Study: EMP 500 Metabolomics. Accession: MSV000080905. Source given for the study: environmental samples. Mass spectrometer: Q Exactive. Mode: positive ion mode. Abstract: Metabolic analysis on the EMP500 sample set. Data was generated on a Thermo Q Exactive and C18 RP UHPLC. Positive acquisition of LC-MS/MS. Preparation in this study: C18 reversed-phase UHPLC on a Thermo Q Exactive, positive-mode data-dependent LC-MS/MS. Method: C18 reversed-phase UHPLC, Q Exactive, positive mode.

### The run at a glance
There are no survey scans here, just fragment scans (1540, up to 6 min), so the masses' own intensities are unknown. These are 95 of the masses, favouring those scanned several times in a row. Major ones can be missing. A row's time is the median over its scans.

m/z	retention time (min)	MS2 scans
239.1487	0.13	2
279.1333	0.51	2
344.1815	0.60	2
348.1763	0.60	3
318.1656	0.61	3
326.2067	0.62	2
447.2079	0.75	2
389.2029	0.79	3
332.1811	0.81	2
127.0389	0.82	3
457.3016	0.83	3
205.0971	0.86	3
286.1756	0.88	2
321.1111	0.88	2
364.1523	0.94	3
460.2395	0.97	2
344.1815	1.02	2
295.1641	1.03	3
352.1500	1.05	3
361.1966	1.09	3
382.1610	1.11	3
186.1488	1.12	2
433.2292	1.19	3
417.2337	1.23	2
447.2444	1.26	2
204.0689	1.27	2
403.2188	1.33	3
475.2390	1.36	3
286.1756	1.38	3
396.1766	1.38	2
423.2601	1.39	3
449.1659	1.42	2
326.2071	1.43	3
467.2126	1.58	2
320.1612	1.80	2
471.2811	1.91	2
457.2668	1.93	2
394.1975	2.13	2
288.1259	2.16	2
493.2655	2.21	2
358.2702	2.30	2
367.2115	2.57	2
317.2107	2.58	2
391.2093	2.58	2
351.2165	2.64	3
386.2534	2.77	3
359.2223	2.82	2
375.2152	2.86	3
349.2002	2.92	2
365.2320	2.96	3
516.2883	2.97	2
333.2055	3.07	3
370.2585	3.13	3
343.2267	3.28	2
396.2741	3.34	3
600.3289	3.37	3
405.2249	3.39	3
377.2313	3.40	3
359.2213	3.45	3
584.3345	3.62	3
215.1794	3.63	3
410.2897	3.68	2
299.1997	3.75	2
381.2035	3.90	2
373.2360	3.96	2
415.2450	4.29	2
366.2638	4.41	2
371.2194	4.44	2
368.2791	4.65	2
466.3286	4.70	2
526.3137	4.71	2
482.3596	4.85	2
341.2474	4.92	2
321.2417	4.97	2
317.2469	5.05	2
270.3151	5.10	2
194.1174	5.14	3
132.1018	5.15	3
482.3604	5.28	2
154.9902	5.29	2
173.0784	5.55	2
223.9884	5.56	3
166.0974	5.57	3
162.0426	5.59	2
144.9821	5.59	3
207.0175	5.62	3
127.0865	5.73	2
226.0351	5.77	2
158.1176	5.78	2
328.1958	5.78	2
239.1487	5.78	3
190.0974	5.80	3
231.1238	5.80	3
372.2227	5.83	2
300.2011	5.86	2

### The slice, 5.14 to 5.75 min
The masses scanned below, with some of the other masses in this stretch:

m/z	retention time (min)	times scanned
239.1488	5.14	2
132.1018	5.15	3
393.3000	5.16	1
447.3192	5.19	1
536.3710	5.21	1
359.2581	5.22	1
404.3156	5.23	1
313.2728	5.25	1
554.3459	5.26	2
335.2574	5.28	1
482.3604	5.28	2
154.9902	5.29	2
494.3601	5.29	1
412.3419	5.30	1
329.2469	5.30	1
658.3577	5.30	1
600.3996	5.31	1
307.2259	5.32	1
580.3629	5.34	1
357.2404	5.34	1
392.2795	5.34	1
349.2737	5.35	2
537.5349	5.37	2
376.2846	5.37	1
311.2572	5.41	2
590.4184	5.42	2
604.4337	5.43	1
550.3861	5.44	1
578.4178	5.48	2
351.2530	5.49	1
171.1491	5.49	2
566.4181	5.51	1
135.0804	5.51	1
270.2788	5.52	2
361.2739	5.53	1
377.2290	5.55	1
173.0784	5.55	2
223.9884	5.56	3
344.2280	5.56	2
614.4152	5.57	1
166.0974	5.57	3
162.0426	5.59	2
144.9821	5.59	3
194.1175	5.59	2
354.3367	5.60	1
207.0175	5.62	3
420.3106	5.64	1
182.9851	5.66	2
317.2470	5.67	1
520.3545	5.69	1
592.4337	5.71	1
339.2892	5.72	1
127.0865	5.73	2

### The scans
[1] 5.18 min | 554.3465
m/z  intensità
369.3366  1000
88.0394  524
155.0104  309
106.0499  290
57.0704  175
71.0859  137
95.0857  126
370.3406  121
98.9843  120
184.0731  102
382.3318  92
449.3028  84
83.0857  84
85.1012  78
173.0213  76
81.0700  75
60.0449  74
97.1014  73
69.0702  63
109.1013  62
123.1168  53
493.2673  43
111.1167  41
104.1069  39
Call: [M+H]+ of LPS 20:0, C26H52NO9P. (p = 0.95).
Assigned peaks: 449.3028: C23H46O6P+; 382.3318: C23H44NO3+; 369.3366: C23H45O3+; 184.0731: C5H15NO4P+; 173.0213: C3H10O6P+; 155.0104: C3H8O5P+; 123.1168: C9H15+; 111.1167: C8H15+; 109.1013: C8H13+; 106.0499: C3H8NO3+; 98.9843: H4O4P+; 97.1014: C7H13+; 95.0857: C7H11+; 88.0394: C3H6NO2+; 85.1012: C6H13+; 83.0857: C6H11+; 81.0700: C6H9+; 71.0859: C5H11+; 69.0702: C5H9+; 60.0449: C2H6NO+; 57.0704: C4H9+

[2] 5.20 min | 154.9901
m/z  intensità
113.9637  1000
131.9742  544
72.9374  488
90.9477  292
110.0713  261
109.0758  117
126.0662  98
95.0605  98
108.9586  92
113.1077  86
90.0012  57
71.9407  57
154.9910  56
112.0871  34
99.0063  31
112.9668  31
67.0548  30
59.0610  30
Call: Probably not a sample metabolite as such: iron adduct ion, FeC4H7N2O+. (p = 0.94)

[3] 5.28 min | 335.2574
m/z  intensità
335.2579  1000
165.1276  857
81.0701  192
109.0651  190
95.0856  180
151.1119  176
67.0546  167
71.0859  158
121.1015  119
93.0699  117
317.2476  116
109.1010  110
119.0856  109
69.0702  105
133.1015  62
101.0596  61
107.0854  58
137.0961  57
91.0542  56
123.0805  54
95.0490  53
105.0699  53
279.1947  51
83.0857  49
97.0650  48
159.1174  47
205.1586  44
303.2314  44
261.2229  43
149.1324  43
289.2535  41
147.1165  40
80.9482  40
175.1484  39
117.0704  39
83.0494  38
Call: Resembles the [M+H]+ spectrum of FA 18:4 (m/z 277.2162); the precursor differs by +C3H6O. Formula C21H34O3, [M+H]+. The formula is firmer than the structure.
Assigned peaks: 335.2579: precursor; 317.2476: C21H33O2+; 279.1947: C17H27O3+; 205.1586: C14H21O+; 175.1484: C13H19+; 165.1276: C11H17O+; 151.1119: C10H15O+; 149.1324: C11H17+; 147.1165: C11H15+; 137.0961: C9H13O+; 133.1015: C10H13+; 123.0805: C8H11O+; 121.1015: C9H13+; 119.0856: C9H11+; 117.0704: C9H9+; 109.1010: C8H13+; 109.0651: C7H9O+; 107.0854: C8H11+; 105.0699: C8H9+; 97.0650: C6H9O+; 95.0856: C7H11+; 95.0490: C6H7O+; 93.0699: C7H9+; 91.0542: C7H7+; 83.0857: C6H11+; 83.0494: C5H7O+; 81.0701: C6H9+; 71.0859: C5H11+; 69.0702: C5H9+; 67.0546: C5H7+

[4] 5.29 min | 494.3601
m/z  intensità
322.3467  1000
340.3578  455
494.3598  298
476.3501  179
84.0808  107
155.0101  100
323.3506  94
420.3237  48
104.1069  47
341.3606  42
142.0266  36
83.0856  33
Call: C25H52NO6P, seen as [M+H]+: LPE O-20:1.
Assigned peaks: 494.3598: precursor; 476.3501: C25H51NO5P+; 420.3237: C22H47NO4P+; 340.3578: C22H46NO+; 322.3467: C22H44N+; 155.0101: C3H8O5P+

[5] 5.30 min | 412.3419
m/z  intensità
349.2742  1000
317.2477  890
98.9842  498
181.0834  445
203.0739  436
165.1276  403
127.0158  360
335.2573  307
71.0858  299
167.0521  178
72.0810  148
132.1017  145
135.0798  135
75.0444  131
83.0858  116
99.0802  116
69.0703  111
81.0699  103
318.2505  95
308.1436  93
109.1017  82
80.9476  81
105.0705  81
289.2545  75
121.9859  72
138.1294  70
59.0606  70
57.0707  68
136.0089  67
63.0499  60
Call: Best ion formula, uncertain: C24H46NO4+. (p = 0.55).
Assigned peaks: 349.2742: C22H37O3+; 335.2573: C21H35O3+; 317.2477: C21H33O2+; 165.1276: C11H17O+; 135.0798: C9H11O+; 132.1017: C6H14NO2+; 109.1017: C8H13+; 105.0705: C8H9+; 99.0802: C6H11O+; 83.0858: C6H11+; 81.0699: C6H9+; 75.0444: C3H7O2+; 72.0810: C4H10N+; 71.0858: C5H11+; 69.0703: C5H9+; 57.0707: C4H9+

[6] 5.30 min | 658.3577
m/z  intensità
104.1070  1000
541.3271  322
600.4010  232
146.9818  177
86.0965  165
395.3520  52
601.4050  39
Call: Small ions: 104.1070 C5H14NO+, 86.0965 C5H12N+. Commonly read as 104.1070 (choline), 86.0965 (leucine or isoleucine immonium), though other structures fit. No formula scored well. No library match.

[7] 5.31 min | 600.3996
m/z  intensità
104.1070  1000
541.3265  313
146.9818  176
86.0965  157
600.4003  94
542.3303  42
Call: Ion formula C30H60NNaO7P+; adduct and structure open. (p = 0.98).
Assigned peaks: 600.4003: precursor; 541.3265: C27H51NaO7P+; 146.9818: C2H5NaO4P+; 104.1070: C5H14NO+; 86.0965: C5H12N+

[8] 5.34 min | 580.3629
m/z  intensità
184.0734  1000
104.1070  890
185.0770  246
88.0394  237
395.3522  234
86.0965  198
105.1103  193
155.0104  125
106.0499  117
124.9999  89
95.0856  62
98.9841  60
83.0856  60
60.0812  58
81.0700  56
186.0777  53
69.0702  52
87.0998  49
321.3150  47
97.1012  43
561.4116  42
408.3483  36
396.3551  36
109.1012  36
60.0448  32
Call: A weak lead: LPS 22:1, C28H54NO9P, [M+H]+. (p = 0.59).
Assigned peaks: 395.3522: C25H47O3+; 321.3150: C22H41O+; 184.0734: C5H15NO4P+; 155.0104: C3H8O5P+; 124.9999: C2H6O4P+; 106.0499: C3H8NO3+; 104.1070: C5H14NO+; 98.9841: H4O4P+; 97.1012: C7H13+; 95.0856: C7H11+; 88.0394: C3H6NO2+; 86.0965: C5H12N+; 83.0856: C6H11+; 81.0700: C6H9+; 69.0702: C5H9+; 60.0812: C3H10N+

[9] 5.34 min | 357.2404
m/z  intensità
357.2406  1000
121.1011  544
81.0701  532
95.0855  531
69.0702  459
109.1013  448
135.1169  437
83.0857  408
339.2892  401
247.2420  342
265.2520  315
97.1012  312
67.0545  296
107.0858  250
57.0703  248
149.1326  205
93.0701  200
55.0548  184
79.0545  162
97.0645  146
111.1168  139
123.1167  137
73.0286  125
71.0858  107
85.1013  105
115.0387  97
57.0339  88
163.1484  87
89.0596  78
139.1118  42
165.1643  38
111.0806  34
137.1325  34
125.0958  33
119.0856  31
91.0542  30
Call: Elutes with scan 3, and the two masses fit one molecule, C21H34O3, as [M+H]+ there and [M+Na]+ here. The ion is then C21H34NaO3+.
Assigned peaks: 357.2406: precursor; 265.2520: C18H33O+; 247.2420: C18H31+; 165.1643: C12H21+; 163.1484: C12H19+; 149.1326: C11H17+; 139.1118: C9H15O+; 137.1325: C10H17+; 135.1169: C10H15+; 125.0958: C8H13O+; 123.1167: C9H15+; 121.1011: C9H13+; 119.0856: C9H11+; 115.0387: C5H7O3+; 111.1168: C8H15+; 111.0806: C7H11O+; 109.1013: C8H13+; 107.0858: C8H11+; 97.1012: C7H13+; 97.0645: C6H9O+; 95.0855: C7H11+; 93.0701: C7H9+; 91.0542: C7H7+; 85.1013: C6H13+; 83.0857: C6H11+; 81.0701: C6H9+; 79.0545: C6H7+; 73.0286: C3H5O2+; 71.0858: C5H11+; 69.0702: C5H9+; 67.0545: C5H7+; 57.0703: C4H9+; 57.0339: C3H5O+; 55.0548: C4H7+

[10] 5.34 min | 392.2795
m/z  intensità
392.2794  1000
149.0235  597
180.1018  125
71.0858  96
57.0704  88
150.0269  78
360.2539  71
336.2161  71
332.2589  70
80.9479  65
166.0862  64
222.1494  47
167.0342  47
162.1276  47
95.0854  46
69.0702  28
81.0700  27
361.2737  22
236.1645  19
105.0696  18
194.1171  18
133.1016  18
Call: Best ion formula, uncertain: C23H38NO4+. (p = 0.85).
Assigned peaks: 392.2794: precursor; 360.2539: C22H34NO3+; 336.2161: C19H30NO4+; 332.2589: C21H34NO2+; 222.1494: C13H20NO2+; 180.1018: C10H14NO2+; 167.0342: C8H7O4+; 166.0862: C9H12NO2+; 162.1276: C11H16N+; 149.0235: C8H5O3+; 95.0854: C7H11+; 81.0700: C6H9+; 71.0858: C5H11+; 69.0702: C5H9+; 57.0704: C4H9+

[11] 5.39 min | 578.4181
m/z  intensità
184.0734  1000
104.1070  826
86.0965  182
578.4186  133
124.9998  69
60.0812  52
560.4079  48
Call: [M+H]+ of LPC 22:1, C30H60NO7P (rule-based lipid annotation).
Assigned peaks: 578.4186: precursor; 560.4079: C30H59NO6P+; 184.0734: C5H15NO4P+; 124.9998: C2H6O4P+; 104.1070: C5H14NO+; 86.0965: C5H12N+; 60.0812: C3H10N+

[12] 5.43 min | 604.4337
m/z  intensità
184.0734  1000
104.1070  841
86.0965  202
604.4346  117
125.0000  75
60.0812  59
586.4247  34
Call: Lipid: LPC 24:2 (C32H62NO7P, [M+H]+).
Assigned peaks: 604.4346: precursor; 184.0734: C5H15NO4P+; 125.0000: C2H6O4P+; 104.1070: C5H14NO+; 86.0965: C5H12N+; 60.0812: C3H10N+

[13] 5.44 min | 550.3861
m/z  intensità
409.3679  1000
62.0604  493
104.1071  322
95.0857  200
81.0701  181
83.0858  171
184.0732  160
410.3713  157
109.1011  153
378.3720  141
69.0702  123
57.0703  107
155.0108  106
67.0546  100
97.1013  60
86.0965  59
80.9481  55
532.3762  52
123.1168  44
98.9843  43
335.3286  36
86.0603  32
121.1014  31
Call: Ion formula C28H57NO7P+; adduct and structure open. (p = 1.00).
Assigned peaks: 532.3762: C28H55NO6P+; 409.3679: C26H49O3+; 378.3720: C25H48NO+; 184.0732: C5H15NO4P+; 155.0108: C3H8O5P+; 123.1168: C9H15+; 109.1011: C8H13+; 104.1071: C5H14NO+; 98.9843: H4O4P+; 97.1013: C7H13+; 95.0857: C7H11+; 86.0965: C5H12N+; 83.0858: C6H11+; 81.0701: C6H9+; 69.0702: C5H9+; 67.0546: C5H7+; 62.0604: C2H8NO+; 57.0703: C4H9+

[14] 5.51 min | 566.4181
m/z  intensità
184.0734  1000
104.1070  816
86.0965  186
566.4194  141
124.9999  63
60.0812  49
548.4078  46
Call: Level 3: LPC 21:0 | C29H60NO7P | [M+H]+.
Assigned peaks: 566.4194: precursor; 548.4078: C29H59NO6P+; 184.0734: C5H15NO4P+; 124.9999: C2H6O4P+; 104.1070: C5H14NO+; 86.0965: C5H12N+; 60.0812: C3H10N+

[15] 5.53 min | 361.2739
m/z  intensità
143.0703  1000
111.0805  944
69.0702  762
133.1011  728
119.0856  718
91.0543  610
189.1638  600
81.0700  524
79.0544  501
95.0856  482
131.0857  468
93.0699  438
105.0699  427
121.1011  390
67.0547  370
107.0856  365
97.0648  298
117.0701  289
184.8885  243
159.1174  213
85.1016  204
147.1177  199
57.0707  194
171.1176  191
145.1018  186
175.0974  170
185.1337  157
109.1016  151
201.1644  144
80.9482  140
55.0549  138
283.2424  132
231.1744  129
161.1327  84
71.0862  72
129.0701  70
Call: A weak lead: FA 22:5;O methyl ester, C23H36O3, [M+H]+. (p = 0.77).
Assigned peaks: 283.2424: C21H31+; 231.1744: C16H23O+; 201.1644: C15H21+; 189.1638: C14H21+; 171.1176: C13H15+; 161.1327: C12H17+; 159.1174: C12H15+; 147.1177: C11H15+; 145.1018: C11H13+; 143.0703: C7H11O3+; 133.1011: C10H13+; 131.0857: C10H11+; 129.0701: C10H9+; 121.1011: C9H13+; 119.0856: C9H11+; 117.0701: C9H9+; 111.0805: C7H11O+; 109.1016: C8H13+; 107.0856: C8H11+; 105.0699: C8H9+; 97.0648: C6H9O+; 95.0856: C7H11+; 93.0699: C7H9+; 91.0543: C7H7+; 85.1016: C6H13+; 81.0700: C6H9+; 79.0544: C6H7+; 71.0862: C5H11+; 69.0702: C5H9+; 67.0547: C5H7+; 57.0707: C4H9+; 55.0549: C4H7+

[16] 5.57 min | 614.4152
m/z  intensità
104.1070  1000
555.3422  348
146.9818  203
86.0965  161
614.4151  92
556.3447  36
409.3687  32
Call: A weak lead: LPC 23:1, C31H62NO7P, [M+Na]+. (p = 0.51).
Assigned peaks: 614.4151: precursor; 555.3422: C28H53NaO7P+; 146.9818: C2H5NaO4P+; 104.1070: C5H14NO+; 86.0965: C5H12N+

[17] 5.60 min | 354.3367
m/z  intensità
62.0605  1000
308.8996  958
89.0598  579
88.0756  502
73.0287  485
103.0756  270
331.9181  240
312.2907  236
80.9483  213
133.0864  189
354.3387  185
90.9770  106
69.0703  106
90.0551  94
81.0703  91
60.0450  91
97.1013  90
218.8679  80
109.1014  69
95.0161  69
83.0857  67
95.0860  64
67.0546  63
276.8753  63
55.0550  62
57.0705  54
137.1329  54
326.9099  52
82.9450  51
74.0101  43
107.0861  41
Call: Fragments are those of a N-acylethanolamine. Mass fits NAE 20:1, C22H43NO2, as [M+H]+.
Assigned peaks: 354.3387: precursor; 312.2907: C19H38NO2+; 137.1329: C10H17+; 109.1014: C8H13+; 107.0861: C8H11+; 103.0756: C5H11O2+; 97.1013: C7H13+; 95.0860: C7H11+; 90.0551: C3H8NO2+; 88.0756: C4H10NO+; 83.0857: C6H11+; 81.0703: C6H9+; 73.0287: C3H5O2+; 69.0703: C5H9+; 67.0546: C5H7+; 62.0605: C2H8NO+; 60.0450: C2H6NO+; 57.0705: C4H9+; 55.0550: C4H7+

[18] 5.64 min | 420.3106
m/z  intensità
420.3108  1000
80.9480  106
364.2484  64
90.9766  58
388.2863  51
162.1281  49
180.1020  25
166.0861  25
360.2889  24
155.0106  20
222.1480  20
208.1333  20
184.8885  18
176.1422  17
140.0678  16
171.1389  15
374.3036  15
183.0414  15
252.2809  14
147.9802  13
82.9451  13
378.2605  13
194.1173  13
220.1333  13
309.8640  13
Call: Best ion formula, uncertain: C25H42NO4+. (p = 0.55).
Assigned peaks: 420.3108: precursor; 388.2863: C24H38NO3+; 374.3036: C24H40NO2+; 364.2484: C21H34NO4+; 360.2889: C23H38NO2+; 222.1480: C13H20NO2+; 220.1333: C13H18NO2+; 208.1333: C12H18NO2+; 194.1173: C11H16NO2+; 180.1020: C10H14NO2+; 171.1389: C10H19O2+; 166.0861: C9H12NO2+; 162.1281: C11H16N+

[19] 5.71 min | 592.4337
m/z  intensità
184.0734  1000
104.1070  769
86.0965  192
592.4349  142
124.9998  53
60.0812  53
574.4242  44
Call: lysophosphatidylcholine; LPC 23:1; C31H62NO7P; [M+H]+.
Assigned peaks: 592.4349: precursor; 574.4242: C31H61NO6P+; 184.0734: C5H15NO4P+; 124.9998: C2H6O4P+; 104.1070: C5H14NO+; 86.0965: C5H12N+; 60.0812: C3H10N+

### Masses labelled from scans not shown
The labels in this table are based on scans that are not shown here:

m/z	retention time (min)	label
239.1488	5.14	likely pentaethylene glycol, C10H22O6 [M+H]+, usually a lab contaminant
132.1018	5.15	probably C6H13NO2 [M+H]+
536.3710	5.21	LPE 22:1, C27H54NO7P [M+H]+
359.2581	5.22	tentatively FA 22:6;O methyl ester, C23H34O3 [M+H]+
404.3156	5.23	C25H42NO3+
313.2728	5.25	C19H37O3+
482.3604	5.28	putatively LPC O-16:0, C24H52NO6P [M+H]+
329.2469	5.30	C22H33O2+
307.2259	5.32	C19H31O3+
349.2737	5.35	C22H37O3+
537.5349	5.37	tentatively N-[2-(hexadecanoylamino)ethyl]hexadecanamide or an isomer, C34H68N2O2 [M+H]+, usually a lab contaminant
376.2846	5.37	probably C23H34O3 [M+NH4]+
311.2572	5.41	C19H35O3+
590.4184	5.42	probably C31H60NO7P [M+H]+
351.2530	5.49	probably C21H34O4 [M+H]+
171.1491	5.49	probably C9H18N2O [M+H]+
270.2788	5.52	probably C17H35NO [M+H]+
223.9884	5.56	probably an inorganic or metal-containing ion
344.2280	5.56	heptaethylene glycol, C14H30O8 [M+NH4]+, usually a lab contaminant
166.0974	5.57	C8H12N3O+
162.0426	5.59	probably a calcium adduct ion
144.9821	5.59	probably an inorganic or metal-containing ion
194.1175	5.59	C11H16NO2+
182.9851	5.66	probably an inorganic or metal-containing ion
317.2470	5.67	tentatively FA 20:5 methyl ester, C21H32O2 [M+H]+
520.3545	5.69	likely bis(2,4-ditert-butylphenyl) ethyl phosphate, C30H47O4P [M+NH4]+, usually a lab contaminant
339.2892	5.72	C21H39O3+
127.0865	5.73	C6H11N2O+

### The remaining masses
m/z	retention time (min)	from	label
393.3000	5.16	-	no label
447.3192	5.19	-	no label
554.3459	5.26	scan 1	LPS 20:0, C26H52NO9P [M+H]+
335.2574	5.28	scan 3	probably C21H34O3 [M+H]+
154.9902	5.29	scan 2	probably an iron adduct ion
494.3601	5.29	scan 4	putatively LPE O-20:1, C25H52NO6P [M+H]+
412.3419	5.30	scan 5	tentatively C24H46NO4+
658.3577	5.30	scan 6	no label
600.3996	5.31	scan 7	C30H60NNaO7P+
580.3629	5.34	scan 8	tentatively LPS 22:1, C28H54NO9P [M+H]+
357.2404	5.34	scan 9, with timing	probably [M+Na]+ of the molecule that gives 335.2574 (C21H34O3)
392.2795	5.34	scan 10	tentatively C23H38NO4+
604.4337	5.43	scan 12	LPC 24:2, C32H62NO7P [M+H]+
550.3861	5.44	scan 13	C28H57NO7P+
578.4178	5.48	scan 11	LPC 22:1, C30H60NO7P [M+H]+
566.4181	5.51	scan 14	LPC 21:0, C29H60NO7P [M+H]+
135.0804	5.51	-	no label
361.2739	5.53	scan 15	tentatively FA 22:5;O methyl ester, C23H36O3 [M+H]+
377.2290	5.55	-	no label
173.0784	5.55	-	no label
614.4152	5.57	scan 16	tentatively LPC 23:1, C31H62NO7P [M+Na]+
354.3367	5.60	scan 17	NAE 20:1, C22H43NO2 [M+H]+
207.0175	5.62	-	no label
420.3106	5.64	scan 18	tentatively C25H42NO4+
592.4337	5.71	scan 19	LPC 23:1, C31H62NO7P [M+H]+

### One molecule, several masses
- At 5.28 min, 2 masses probably come from one molecule, C21H34O3: 335.2574 [M+H]+ and 357.2404 [M+Na]+.